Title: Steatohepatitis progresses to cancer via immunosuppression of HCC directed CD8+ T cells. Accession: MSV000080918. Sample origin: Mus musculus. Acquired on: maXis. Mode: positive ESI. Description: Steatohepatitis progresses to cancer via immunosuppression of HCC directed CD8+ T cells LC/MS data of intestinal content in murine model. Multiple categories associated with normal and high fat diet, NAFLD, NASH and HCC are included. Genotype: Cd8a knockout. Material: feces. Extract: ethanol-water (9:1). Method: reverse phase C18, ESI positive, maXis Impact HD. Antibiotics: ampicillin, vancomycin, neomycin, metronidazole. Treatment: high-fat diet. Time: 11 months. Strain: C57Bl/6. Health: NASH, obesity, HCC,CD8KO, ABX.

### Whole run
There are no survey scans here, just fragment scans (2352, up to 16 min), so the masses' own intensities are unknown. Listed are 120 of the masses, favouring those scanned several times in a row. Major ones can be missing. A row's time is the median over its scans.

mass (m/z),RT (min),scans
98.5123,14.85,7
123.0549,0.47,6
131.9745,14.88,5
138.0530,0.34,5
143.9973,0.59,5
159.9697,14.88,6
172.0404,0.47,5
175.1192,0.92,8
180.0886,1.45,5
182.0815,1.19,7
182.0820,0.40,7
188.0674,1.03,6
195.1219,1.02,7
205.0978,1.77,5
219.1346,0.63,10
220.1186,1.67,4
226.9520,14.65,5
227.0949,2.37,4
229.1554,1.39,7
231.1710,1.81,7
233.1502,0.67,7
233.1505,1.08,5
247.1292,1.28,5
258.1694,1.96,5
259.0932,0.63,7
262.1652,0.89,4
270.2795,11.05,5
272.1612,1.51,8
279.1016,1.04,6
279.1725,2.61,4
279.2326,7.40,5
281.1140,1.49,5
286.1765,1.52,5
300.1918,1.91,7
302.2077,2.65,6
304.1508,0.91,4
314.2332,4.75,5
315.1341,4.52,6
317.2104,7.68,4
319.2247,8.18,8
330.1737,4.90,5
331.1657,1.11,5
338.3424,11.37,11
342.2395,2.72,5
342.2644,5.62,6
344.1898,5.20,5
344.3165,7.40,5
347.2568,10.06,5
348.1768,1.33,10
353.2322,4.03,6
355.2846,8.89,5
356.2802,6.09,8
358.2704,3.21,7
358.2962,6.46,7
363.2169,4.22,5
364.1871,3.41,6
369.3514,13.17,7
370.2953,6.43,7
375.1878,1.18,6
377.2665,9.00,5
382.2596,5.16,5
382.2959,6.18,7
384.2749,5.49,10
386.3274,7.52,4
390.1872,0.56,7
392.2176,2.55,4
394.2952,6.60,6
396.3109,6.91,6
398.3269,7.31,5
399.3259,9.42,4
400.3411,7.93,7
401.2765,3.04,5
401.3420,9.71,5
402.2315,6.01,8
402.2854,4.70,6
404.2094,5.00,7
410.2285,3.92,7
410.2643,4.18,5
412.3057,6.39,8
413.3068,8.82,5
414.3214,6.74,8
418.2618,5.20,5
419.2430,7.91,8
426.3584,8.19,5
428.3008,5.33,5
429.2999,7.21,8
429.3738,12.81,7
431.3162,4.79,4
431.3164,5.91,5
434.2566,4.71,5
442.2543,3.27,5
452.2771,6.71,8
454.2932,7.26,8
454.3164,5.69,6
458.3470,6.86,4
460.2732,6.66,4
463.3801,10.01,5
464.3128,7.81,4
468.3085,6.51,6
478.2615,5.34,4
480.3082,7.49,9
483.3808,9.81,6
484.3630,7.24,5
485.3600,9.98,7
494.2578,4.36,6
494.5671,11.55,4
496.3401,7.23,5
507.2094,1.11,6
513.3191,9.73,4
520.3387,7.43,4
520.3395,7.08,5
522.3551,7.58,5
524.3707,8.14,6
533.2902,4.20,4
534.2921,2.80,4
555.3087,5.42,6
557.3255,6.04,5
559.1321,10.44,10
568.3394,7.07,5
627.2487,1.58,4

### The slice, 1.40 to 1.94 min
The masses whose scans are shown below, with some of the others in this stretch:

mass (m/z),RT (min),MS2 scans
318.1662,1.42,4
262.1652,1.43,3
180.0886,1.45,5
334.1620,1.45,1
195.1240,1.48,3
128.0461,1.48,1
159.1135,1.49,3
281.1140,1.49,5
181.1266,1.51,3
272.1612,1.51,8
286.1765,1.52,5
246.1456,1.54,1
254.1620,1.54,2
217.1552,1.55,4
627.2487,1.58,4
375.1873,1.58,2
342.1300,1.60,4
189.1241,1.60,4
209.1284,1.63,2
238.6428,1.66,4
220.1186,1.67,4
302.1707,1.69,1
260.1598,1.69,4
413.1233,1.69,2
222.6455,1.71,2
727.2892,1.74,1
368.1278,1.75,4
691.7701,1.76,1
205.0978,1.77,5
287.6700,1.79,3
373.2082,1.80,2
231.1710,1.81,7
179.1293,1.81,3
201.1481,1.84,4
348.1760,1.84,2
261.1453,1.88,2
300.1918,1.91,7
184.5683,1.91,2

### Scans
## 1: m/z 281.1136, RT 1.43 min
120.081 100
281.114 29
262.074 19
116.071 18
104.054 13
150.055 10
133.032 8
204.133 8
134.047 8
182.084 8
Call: [M+H]+ of C13H16N2O5; probably H-phe-asp-oh, NC(Cc1ccccc1)C(=O)NC(CC(=O)O)C(=O)O or a near isomer. Likely class: Carboxylic acids and derivatives.
Annotated peaks: 281.114 = C13H17N2O5+ (precursor); 150.055 = C8H8NO2+; 120.081 = C8H10N+; 116.071 = C5H10NO2+

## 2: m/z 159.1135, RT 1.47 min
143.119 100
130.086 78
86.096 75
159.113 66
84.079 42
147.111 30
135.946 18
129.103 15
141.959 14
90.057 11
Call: Ion C7H15N2O2+, likely [M+H]+ of C7H14N2O2; structure open.
Annotated peaks: 159.113 = C7H15N2O2+ (precursor); 130.086 = C6H12NO2+; 129.103 = C6H13N2O+; 90.057 = C3H8NO2+; 86.096 = C5H12N+; 84.079 = C5H10N+
Ranked candidates for C7H14N2O2 [M+H]+: NCCCCCNC(=O)C=O (in silico) 0.16; CC(=O)C(=O)NCCCCN (in silico) 0.04; not listed 0.80

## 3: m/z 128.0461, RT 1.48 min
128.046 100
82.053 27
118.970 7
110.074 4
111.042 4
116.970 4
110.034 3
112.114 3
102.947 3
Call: Tentative composition C4H6N3O2+.

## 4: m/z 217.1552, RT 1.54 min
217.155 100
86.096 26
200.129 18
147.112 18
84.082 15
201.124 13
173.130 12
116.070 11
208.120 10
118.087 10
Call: Ion C10H21N2O3+, likely [M+H]+ of C10H20N2O3; structure open.
Annotated peaks: 217.155 = C10H21N2O3+ (precursor); 201.124 = C9H17N2O3+; 200.129 = C10H18NO3+; 173.130 = C8H17N2O2+; 147.112 = C6H15N2O2+; 118.087 = C5H12NO2+; 116.070 = C5H10NO2+; 86.096 = C5H12N+; 84.082 = C5H10N+

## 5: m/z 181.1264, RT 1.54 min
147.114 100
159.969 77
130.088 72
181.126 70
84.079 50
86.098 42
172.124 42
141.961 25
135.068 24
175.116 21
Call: Unassigned.

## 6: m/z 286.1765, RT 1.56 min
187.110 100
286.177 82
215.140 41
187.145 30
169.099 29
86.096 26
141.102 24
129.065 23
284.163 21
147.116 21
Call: Tentatively Ala-Pro-Val, CC(N)C(=O)N1CCCC1C(=O)NC(C(=O)O)C(C)C or a related isomer (C13H23N3O4, [M+H]+). A better scan would help confirm this.
Annotated peaks: 286.177 = C13H24N3O4+ (precursor); 215.140 = C10H19N2O3+; 187.145 = C9H19N2O2+; 147.116 = C11H15+; 141.102 = C7H13N2O+; 129.065 = C5H9N2O2+; 86.096 = C5H12N+

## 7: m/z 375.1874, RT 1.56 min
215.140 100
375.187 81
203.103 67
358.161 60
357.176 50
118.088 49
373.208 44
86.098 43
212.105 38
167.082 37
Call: Ion C15H27N4O7+, likely [M+H]+ of C15H26N4O7; structure open. A better scan would help confirm this.
Annotated peaks: 375.187 = C15H27N4O7+ (precursor); 358.161 = C15H24N3O7+; 357.176 = C15H25N4O6+; 215.140 = C10H19N2O3+; 203.103 = C8H15N2O4+; 167.082 = C8H11N2O2+; 118.088 = C5H12NO2+; 86.098 = C5H12N+
Ranked candidates for C15H26N4O7 [M+H]+: Gln-Glu-Val, CC(C)C(NC(=O)C(CCC(=O)O)NC(=O)C(N)CCC(N)=O)C(=O)O 0.31; Glu-Gln-Val, CC(C)C(NC(=O)C(CCC(N)=O)NC(=O)C(N)CCC(=O)O)C(=O)O 0.08; not listed 0.61

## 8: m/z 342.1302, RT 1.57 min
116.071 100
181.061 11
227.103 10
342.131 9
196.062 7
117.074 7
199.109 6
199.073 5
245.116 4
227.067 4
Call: Tentative composition C14H20N3O7+.
Annotated peaks: 342.131 = C14H20N3O7+ (precursor); 227.103 = C10H15N2O4+; 199.109 = C9H15N2O3+; 196.062 = C9H10NO4+; 181.061 = C8H9N2O3+; 116.071 = C5H10NO2+
Ranked candidates: Glu-Asp-Pro, NC(CCC(=O)O)C(=O)NC(CC(=O)O)C(=O)N1CCCC1C(=O)O as [M+H-H2O]+ 0.09; O=C(O)CC(NC(=O)C1CCC(=O)N1)C(=O)N1CCCC1C(=O)O as [M+H]+ (in silico) 0.03; not listed 0.88

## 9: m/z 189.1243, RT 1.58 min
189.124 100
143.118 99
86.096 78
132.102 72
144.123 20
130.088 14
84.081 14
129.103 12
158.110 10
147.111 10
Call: [M+H]+ of C8H16N2O3; probably Gly-Leu, CC(C)CC(NC(=O)CN)C(=O)O or a near isomer.
Annotated peaks: 189.124 = C8H17N2O3+ (precursor); 147.111 = C6H15N2O2+; 143.118 = C7H15N2O+; 132.102 = C6H14NO2+; 130.088 = C6H12NO2+; 129.103 = C6H13N2O+; 86.096 = C5H12N+; 84.081 = C5H10N+

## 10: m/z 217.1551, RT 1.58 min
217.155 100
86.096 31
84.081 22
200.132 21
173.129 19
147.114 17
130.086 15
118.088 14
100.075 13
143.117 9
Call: Ion C10H21N2O3+, likely [M+H]+ of C10H20N2O3; structure open.
Annotated peaks: 217.155 = C10H21N2O3+ (precursor); 173.129 = C8H17N2O2+; 147.114 = C6H15N2O2+; 143.117 = C7H15N2O+; 130.086 = C6H12NO2+; 100.075 = C5H10NO+; 86.096 = C5H12N+; 84.081 = C5H10N+

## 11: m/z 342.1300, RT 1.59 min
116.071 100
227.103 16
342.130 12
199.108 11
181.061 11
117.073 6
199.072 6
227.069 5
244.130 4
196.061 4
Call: Tentative composition C14H20N3O7+.
Annotated peaks: 342.130 = C14H20N3O7+ (precursor); 244.130 = C10H18N3O4+; 227.103 = C10H15N2O4+; 199.108 = C9H15N2O3+; 199.072 = C8H11N2O4+; 181.061 = C8H9N2O3+; 116.071 = C5H10NO2+
Ranked candidates: Glu-Asp-Pro, NC(CCC(=O)O)C(=O)NC(CC(=O)O)C(=O)N1CCCC1C(=O)O as [M+H-H2O]+ 0.09; O=C(O)CC(NC(=O)C1CCC(=O)N1)C(=O)N1CCCC1C(=O)O as [M+H]+ (in silico) 0.03; not listed 0.88

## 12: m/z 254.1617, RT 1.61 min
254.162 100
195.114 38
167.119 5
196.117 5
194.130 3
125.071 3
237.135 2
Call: Tentatively Verpacamide A, NC(N)=NCCCC1NC(=O)C2CCCN2C1=O or a related isomer (C11H19N5O2, [M+H]+).
Annotated peaks: 254.162 = C11H20N5O2+ (precursor); 237.135 = C11H17N4O2+; 195.114 = C10H15N2O2+; 194.130 = C10H16N3O+; 167.119 = C9H15N2O+; 125.071 = C6H9N2O+

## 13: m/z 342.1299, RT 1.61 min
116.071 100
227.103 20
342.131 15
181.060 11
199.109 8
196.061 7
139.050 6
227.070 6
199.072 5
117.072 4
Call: Tentative composition C14H20N3O7+.
Annotated peaks: 342.131 = C14H20N3O7+ (precursor); 227.103 = C10H15N2O4+; 199.109 = C9H15N2O3+; 199.072 = C8H11N2O4+; 196.061 = C9H10NO4+; 181.060 = C8H9N2O3+; 139.050 = C6H7N2O2+; 116.071 = C5H10NO2+
Ranked candidates: Glu-Asp-Pro, NC(CCC(=O)O)C(=O)NC(CC(=O)O)C(=O)N1CCCC1C(=O)O as [M+H-H2O]+ 0.09; O=C(O)CC(NC(=O)C1CCC(=O)N1)C(=O)N1CCCC1C(=O)O as [M+H]+ (in silico) 0.03; not listed 0.88

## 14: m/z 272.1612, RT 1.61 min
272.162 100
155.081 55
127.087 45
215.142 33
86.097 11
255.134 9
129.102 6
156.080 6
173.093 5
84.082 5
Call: Tentatively Gly-Pro-Val, CC(C)C(NC(=O)C1CCCN1C(=O)CN)C(=O)O or a related isomer (C12H21N3O4, [M+H]+).
Annotated peaks: 272.162 = C12H22N3O4+ (precursor); 255.134 = C12H19N2O4+; 173.093 = C7H13N2O3+; 156.080 = C11H10N+; 155.081 = C7H11N2O2+; 129.102 = C6H13N2O+; 127.087 = C6H11N2O+; 86.097 = C5H12N+; 84.082 = C5H10N+

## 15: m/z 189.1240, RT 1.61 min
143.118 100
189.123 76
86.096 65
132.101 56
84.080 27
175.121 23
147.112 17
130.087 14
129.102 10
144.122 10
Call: Level 3: C8H16N2O3 | [M+H]+ | Gly-Leu or isomer | CC(C)CC(NC(=O)CN)C(=O)O The spectrum does not separate it from Gly-Ile (CCC(C)C(NC(=O)CN)C(=O)O).
Annotated peaks: 189.123 = C8H17N2O3+ (precursor); 143.118 = C7H15N2O+; 132.101 = C6H14NO2+; 86.096 = C5H12N+

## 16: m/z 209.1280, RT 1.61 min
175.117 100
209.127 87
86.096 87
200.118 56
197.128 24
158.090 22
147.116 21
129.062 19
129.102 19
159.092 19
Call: Tentative composition C9H18N2NaO2+. Another ion of the same compound would help confirm this.

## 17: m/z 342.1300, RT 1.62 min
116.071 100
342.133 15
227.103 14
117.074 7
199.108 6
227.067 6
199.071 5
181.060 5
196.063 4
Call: Tentative composition C14H20N3O7+.
Annotated peaks: 227.103 = C10H15N2O4+; 227.067 = C9H11N2O5+; 199.108 = C9H15N2O3+; 199.071 = C8H11N2O4+; 181.060 = C8H9N2O3+; 116.071 = C5H10NO2+
Ranked candidates: Glu-Asp-Pro, NC(CCC(=O)O)C(=O)NC(CC(=O)O)C(=O)N1CCCC1C(=O)O as [M+H-H2O]+ 0.09; O=C(O)CC(NC(=O)C1CCC(=O)N1)C(=O)N1CCCC1C(=O)O as [M+H]+ (in silico) 0.03; not listed 0.88

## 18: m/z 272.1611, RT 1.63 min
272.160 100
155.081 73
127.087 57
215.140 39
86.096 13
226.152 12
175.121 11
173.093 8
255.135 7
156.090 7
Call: [M+H]+ of C12H21N3O4; probably Gly-Pro-Val, CC(C)C(NC(=O)C1CCCN1C(=O)CN)C(=O)O or a near isomer. Likely class: Polypeptides.
Annotated peaks: 272.160 = C12H22N3O4+ (precursor); 255.135 = C12H19N2O4+; 215.140 = C10H19N2O3+; 173.093 = C7H13N2O3+; 155.081 = C7H11N2O2+; 127.087 = C6H11N2O+; 86.096 = C5H12N+

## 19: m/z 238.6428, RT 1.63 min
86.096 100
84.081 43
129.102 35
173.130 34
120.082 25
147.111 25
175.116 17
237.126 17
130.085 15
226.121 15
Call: No confident match or formula.

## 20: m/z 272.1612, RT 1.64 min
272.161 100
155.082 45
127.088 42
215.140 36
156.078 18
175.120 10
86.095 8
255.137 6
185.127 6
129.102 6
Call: Tentatively Gly-Pro-Val, CC(C)C(NC(=O)C1CCCN1C(=O)CN)C(=O)O or a related isomer (C12H21N3O4, [M+H]+).
Annotated peaks: 272.161 = C12H22N3O4+ (precursor); 215.140 = C10H19N2O3+; 185.127 = C9H17N2O2+; 155.082 = C7H11N2O2+; 129.102 = C6H13N2O+; 127.088 = C6H11N2O+; 86.095 = C5H12N+

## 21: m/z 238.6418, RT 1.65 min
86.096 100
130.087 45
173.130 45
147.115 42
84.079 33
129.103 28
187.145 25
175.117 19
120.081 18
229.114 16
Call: No annotation.

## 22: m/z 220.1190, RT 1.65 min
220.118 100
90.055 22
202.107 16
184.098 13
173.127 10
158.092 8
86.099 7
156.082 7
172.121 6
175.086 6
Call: Tentative composition C9H18NO5+.
Annotated peaks: 220.118 = C9H18NO5+ (precursor); 202.107 = C9H16NO4+; 184.098 = C9H14NO3+; 90.055 = C3H8NO2+
Ranked candidates for C9H17NO5 [M+H]+: pantothenic acid, CC(C)(CO)C(O)C(=O)NCCC(=O)O 0.34; Hyacinthacine c4, CC1C(O)C(O)C2C(O)C(O)C(CO)N12 0.06; Hyacinthacine c2, OCC1CC(O)C2C(O)C(O)C(CO)N12 0.05; not listed 0.55

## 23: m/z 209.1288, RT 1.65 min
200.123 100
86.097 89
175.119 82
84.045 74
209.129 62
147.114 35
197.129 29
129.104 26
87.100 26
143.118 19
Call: Tentative composition C11H17N2O2+. The call may need more than this one scan.

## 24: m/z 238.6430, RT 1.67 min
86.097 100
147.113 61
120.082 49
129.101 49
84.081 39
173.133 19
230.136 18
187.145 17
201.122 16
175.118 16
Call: Unknown.

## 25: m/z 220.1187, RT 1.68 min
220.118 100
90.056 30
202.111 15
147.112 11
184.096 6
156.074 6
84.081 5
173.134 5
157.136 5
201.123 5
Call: Ion C9H18NO5+, likely [M+H]+ of C9H17NO5; structure open.

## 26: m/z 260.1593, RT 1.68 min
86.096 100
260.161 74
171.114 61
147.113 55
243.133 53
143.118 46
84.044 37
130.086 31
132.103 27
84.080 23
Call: Ion C11H22N3O4+, likely [M+H]+ of C11H21N3O4; structure open.
Annotated peaks: 260.161 = C11H22N3O4+ (precursor); 243.133 = C11H19N2O4+; 171.114 = C8H15N2O2+; 147.113 = C6H15N2O2+; 143.118 = C7H15N2O+; 132.103 = C6H14NO2+; 130.086 = C6H12NO2+; 86.096 = C5H12N+; 84.080 = C5H10N+; 84.044 = C4H6NO+

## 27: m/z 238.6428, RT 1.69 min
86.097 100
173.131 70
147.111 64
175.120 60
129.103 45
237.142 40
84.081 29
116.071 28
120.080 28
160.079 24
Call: Not annotated.

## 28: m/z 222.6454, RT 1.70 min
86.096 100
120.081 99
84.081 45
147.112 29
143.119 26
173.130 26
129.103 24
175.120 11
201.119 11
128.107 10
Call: No annotation.

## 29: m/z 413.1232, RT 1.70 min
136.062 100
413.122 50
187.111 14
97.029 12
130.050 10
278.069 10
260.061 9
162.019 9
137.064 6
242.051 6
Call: Ion C15H21N6O6S+, likely [M+H]+ of C15H20N6O6S; structure open.
Annotated peaks: 413.122 = C15H21N6O6S+ (precursor); 242.051 = C7H8N5O5+; 136.062 = C5H6N5+; 130.050 = C5H8NO3+; 97.029 = C5H5O2+
Ranked candidates for C15H20N6O6S [M+H]+: CC(=O)NC(CSCC1OC(n2cnc3c(N)ncnc32)C(O)C1O)C(=O)O (in silico) 0.22; not listed 0.78

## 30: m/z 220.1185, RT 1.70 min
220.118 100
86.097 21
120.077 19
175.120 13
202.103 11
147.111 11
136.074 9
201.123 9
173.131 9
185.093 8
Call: Tentative composition C9H18NO5+.

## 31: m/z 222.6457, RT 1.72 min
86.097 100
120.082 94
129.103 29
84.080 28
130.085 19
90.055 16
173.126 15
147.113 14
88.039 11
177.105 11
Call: Not annotated.

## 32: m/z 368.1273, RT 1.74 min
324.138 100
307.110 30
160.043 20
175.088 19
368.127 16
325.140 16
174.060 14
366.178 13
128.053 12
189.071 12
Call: Ion C16H22N3O5S+, likely [M+H]+ of C16H21N3O5S; structure open.
Annotated peaks: 368.127 = C16H22N3O5S+ (precursor); 324.138 = C15H22N3O3S+; 307.110 = C15H19N2O3S+; 174.060 = C7H12NO2S+; 160.043 = C6H10NO2S+; 128.053 = C6H10NS+
Ranked candidates for C16H21N3O5S [M+H]+: CC1(C)SC(C(NC(=O)C(N)c2ccccc2)C(=O)O)NC1C(=O)O 0.51; not listed 0.49

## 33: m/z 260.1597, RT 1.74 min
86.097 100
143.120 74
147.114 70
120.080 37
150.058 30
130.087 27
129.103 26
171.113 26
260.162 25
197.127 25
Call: Ion C11H22N3O4+, likely [M+H]+ of C11H21N3O4; structure open.
Annotated peaks: 260.162 = C11H22N3O4+ (precursor); 197.127 = C10H17N2O2+; 171.113 = C8H15N2O2+; 147.114 = C6H15N2O2+; 130.087 = C6H12NO2+; 129.103 = C6H13N2O+; 120.080 = C8H10N+; 86.097 = C5H12N+

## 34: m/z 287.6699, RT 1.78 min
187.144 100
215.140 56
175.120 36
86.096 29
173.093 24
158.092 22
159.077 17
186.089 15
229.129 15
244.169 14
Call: Low-mass fragments fit 86.096 C5H12N+. Often a marker: 86.096 (leucine or isoleucine immonium); isomers are possible.

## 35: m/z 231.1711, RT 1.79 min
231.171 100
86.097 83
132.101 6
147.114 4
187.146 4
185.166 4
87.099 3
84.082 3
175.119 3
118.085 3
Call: Tentatively H-Ile-Val-OH, CCC(C)C(N)C(=O)NC(C(=O)O)C(C)C or a related isomer (C11H22N2O3, [M+H]+).
Annotated peaks: 231.171 = C11H23N2O3+ (precursor); 187.146 = C9H19N2O2+; 185.166 = C10H21N2O+; 147.114 = C6H15N2O2+; 132.101 = C6H14NO2+; 86.097 = C5H12N+
Ranked candidates for C11H22N2O3 [M+H]+: H-Ile-Val-OH, CCC(C)C(N)C(=O)NC(C(=O)O)C(C)C 0.49; Leucylvaline, CC(C)CC(N)C(=O)NC(C(=O)O)C(C)C 0.06; not listed 0.45

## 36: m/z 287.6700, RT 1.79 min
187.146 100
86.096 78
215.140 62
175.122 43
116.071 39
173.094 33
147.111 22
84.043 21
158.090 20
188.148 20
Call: Low-mass fragments fit 86.096 C5H12N+. Often a marker: 86.096 (leucine or isoleucine immonium); isomers are possible.

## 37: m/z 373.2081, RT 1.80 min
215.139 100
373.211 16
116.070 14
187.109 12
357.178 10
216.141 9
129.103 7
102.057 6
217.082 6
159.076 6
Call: Tentative composition C16H29N4O6+.
Annotated peaks: 373.211 = C16H29N4O6+ (precursor); 357.178 = C15H25N4O6+; 217.082 = C8H13N2O5+; 215.139 = C10H19N2O3+; 187.109 = C8H15N2O3+; 159.076 = C6H11N2O3+; 129.103 = C6H13N2O+; 116.070 = C5H10NO2+

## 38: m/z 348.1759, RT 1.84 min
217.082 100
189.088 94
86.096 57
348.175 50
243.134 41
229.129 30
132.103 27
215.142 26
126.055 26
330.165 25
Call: Ion C14H26N3O7+, likely [M+H]+ of C14H25N3O7; structure open.
Annotated peaks: 348.175 = C14H26N3O7+ (precursor); 330.165 = C14H24N3O6+; 243.134 = C11H19N2O4+; 217.082 = C8H13N2O5+; 189.088 = C7H13N2O4+; 132.103 = C6H14NO2+; 126.055 = C6H8NO2+; 86.096 = C5H12N+

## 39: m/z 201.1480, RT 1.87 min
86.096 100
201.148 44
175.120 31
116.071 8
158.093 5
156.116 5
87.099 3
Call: Not annotated.

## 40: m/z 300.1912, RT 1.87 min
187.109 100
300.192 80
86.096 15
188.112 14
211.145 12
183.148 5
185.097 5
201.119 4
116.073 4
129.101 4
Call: Ion C14H26N3O4+, likely [M+H]+ of C14H25N3O4; structure open.
Annotated peaks: 300.192 = C14H26N3O4+ (precursor); 211.145 = C11H19N2O2+; 187.109 = C8H15N2O3+; 185.097 = C13H13O+; 183.148 = C10H19N2O+; 86.096 = C5H12N+
Ranked candidates for C14H25N3O4 [M+H]+: Ile-Pro-Ala, CCC(C)C(N)C(=O)N1CCCC1C(=O)NC(C)C(=O)O 0.14; Leu-Pro-Ala, CC(C)CC(N)C(=O)N1CCCC1C(=O)NC(C)C(=O)O 0.10; not listed 0.76

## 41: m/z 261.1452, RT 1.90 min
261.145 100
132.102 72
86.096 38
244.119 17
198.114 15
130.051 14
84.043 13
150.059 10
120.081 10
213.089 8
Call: Tentative: gamma-Glutamylleucine (C11H20N2O5, [M+H]+), CC(C)CC(NC(=O)CCC(N)C(=O)O)C(=O)O, or a close isomer.
Annotated peaks: 261.145 = C11H21N2O5+ (precursor); 244.119 = C11H18NO5+; 198.114 = C10H16NO3+; 132.102 = C6H14NO2+; 130.051 = C5H8NO3+; 86.096 = C5H12N+; 84.043 = C4H6NO+

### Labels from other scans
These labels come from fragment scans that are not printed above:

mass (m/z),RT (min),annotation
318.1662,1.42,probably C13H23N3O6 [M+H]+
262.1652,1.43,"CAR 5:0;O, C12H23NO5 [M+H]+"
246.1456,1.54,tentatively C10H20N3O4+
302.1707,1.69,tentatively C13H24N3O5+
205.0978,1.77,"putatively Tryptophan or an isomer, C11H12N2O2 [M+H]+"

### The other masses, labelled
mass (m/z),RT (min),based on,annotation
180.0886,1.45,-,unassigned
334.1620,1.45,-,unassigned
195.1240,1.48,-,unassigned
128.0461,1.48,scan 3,tentatively C4H6N3O2+
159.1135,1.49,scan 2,probably C7H14N2O2 [M+H]+
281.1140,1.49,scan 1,"likely H-phe-asp-oh or an isomer, C13H16N2O5 [M+H]+"
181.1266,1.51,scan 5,unassigned
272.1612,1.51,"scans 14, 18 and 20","likely Gly-Pro-Val or an isomer, C12H21N3O4 [M+H]+"
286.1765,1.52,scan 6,"tentatively Ala-Pro-Val or an isomer, C13H23N3O4 [M+H]+"
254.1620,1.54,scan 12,"tentatively Verpacamide A or an isomer, C11H19N5O2 [M+H]+"
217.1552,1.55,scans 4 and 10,probably C10H20N2O3 [M+H]+
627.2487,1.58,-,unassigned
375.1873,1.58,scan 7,probably C15H26N4O7 [M+H]+
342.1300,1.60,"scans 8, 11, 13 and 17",tentatively C14H20N3O7+
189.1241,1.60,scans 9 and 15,"likely Gly-Leu or an isomer, C8H16N2O3 [M+H]+"
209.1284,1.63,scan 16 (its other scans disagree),tentatively C9H18N2NaO2+
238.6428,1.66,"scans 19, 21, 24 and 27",unassigned
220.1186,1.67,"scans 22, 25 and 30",probably C9H17NO5 [M+H]+
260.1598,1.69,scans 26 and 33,probably C11H21N3O4 [M+H]+
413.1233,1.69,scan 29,probably C15H20N6O6S [M+H]+
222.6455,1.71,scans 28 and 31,unassigned
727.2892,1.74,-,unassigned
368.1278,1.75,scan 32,probably C16H21N3O5S [M+H]+
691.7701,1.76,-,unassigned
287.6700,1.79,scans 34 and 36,unassigned
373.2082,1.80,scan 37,tentatively C16H29N4O6+
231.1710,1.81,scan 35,"tentatively H-Ile-Val-OH or an isomer, C11H22N2O3 [M+H]+"
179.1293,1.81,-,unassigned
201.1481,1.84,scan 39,unassigned
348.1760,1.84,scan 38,probably C14H25N3O7 [M+H]+
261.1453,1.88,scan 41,"tentatively gamma-Glutamylleucine or an isomer, C11H20N2O5 [M+H]+"
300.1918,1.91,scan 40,probably C14H25N3O4 [M+H]+
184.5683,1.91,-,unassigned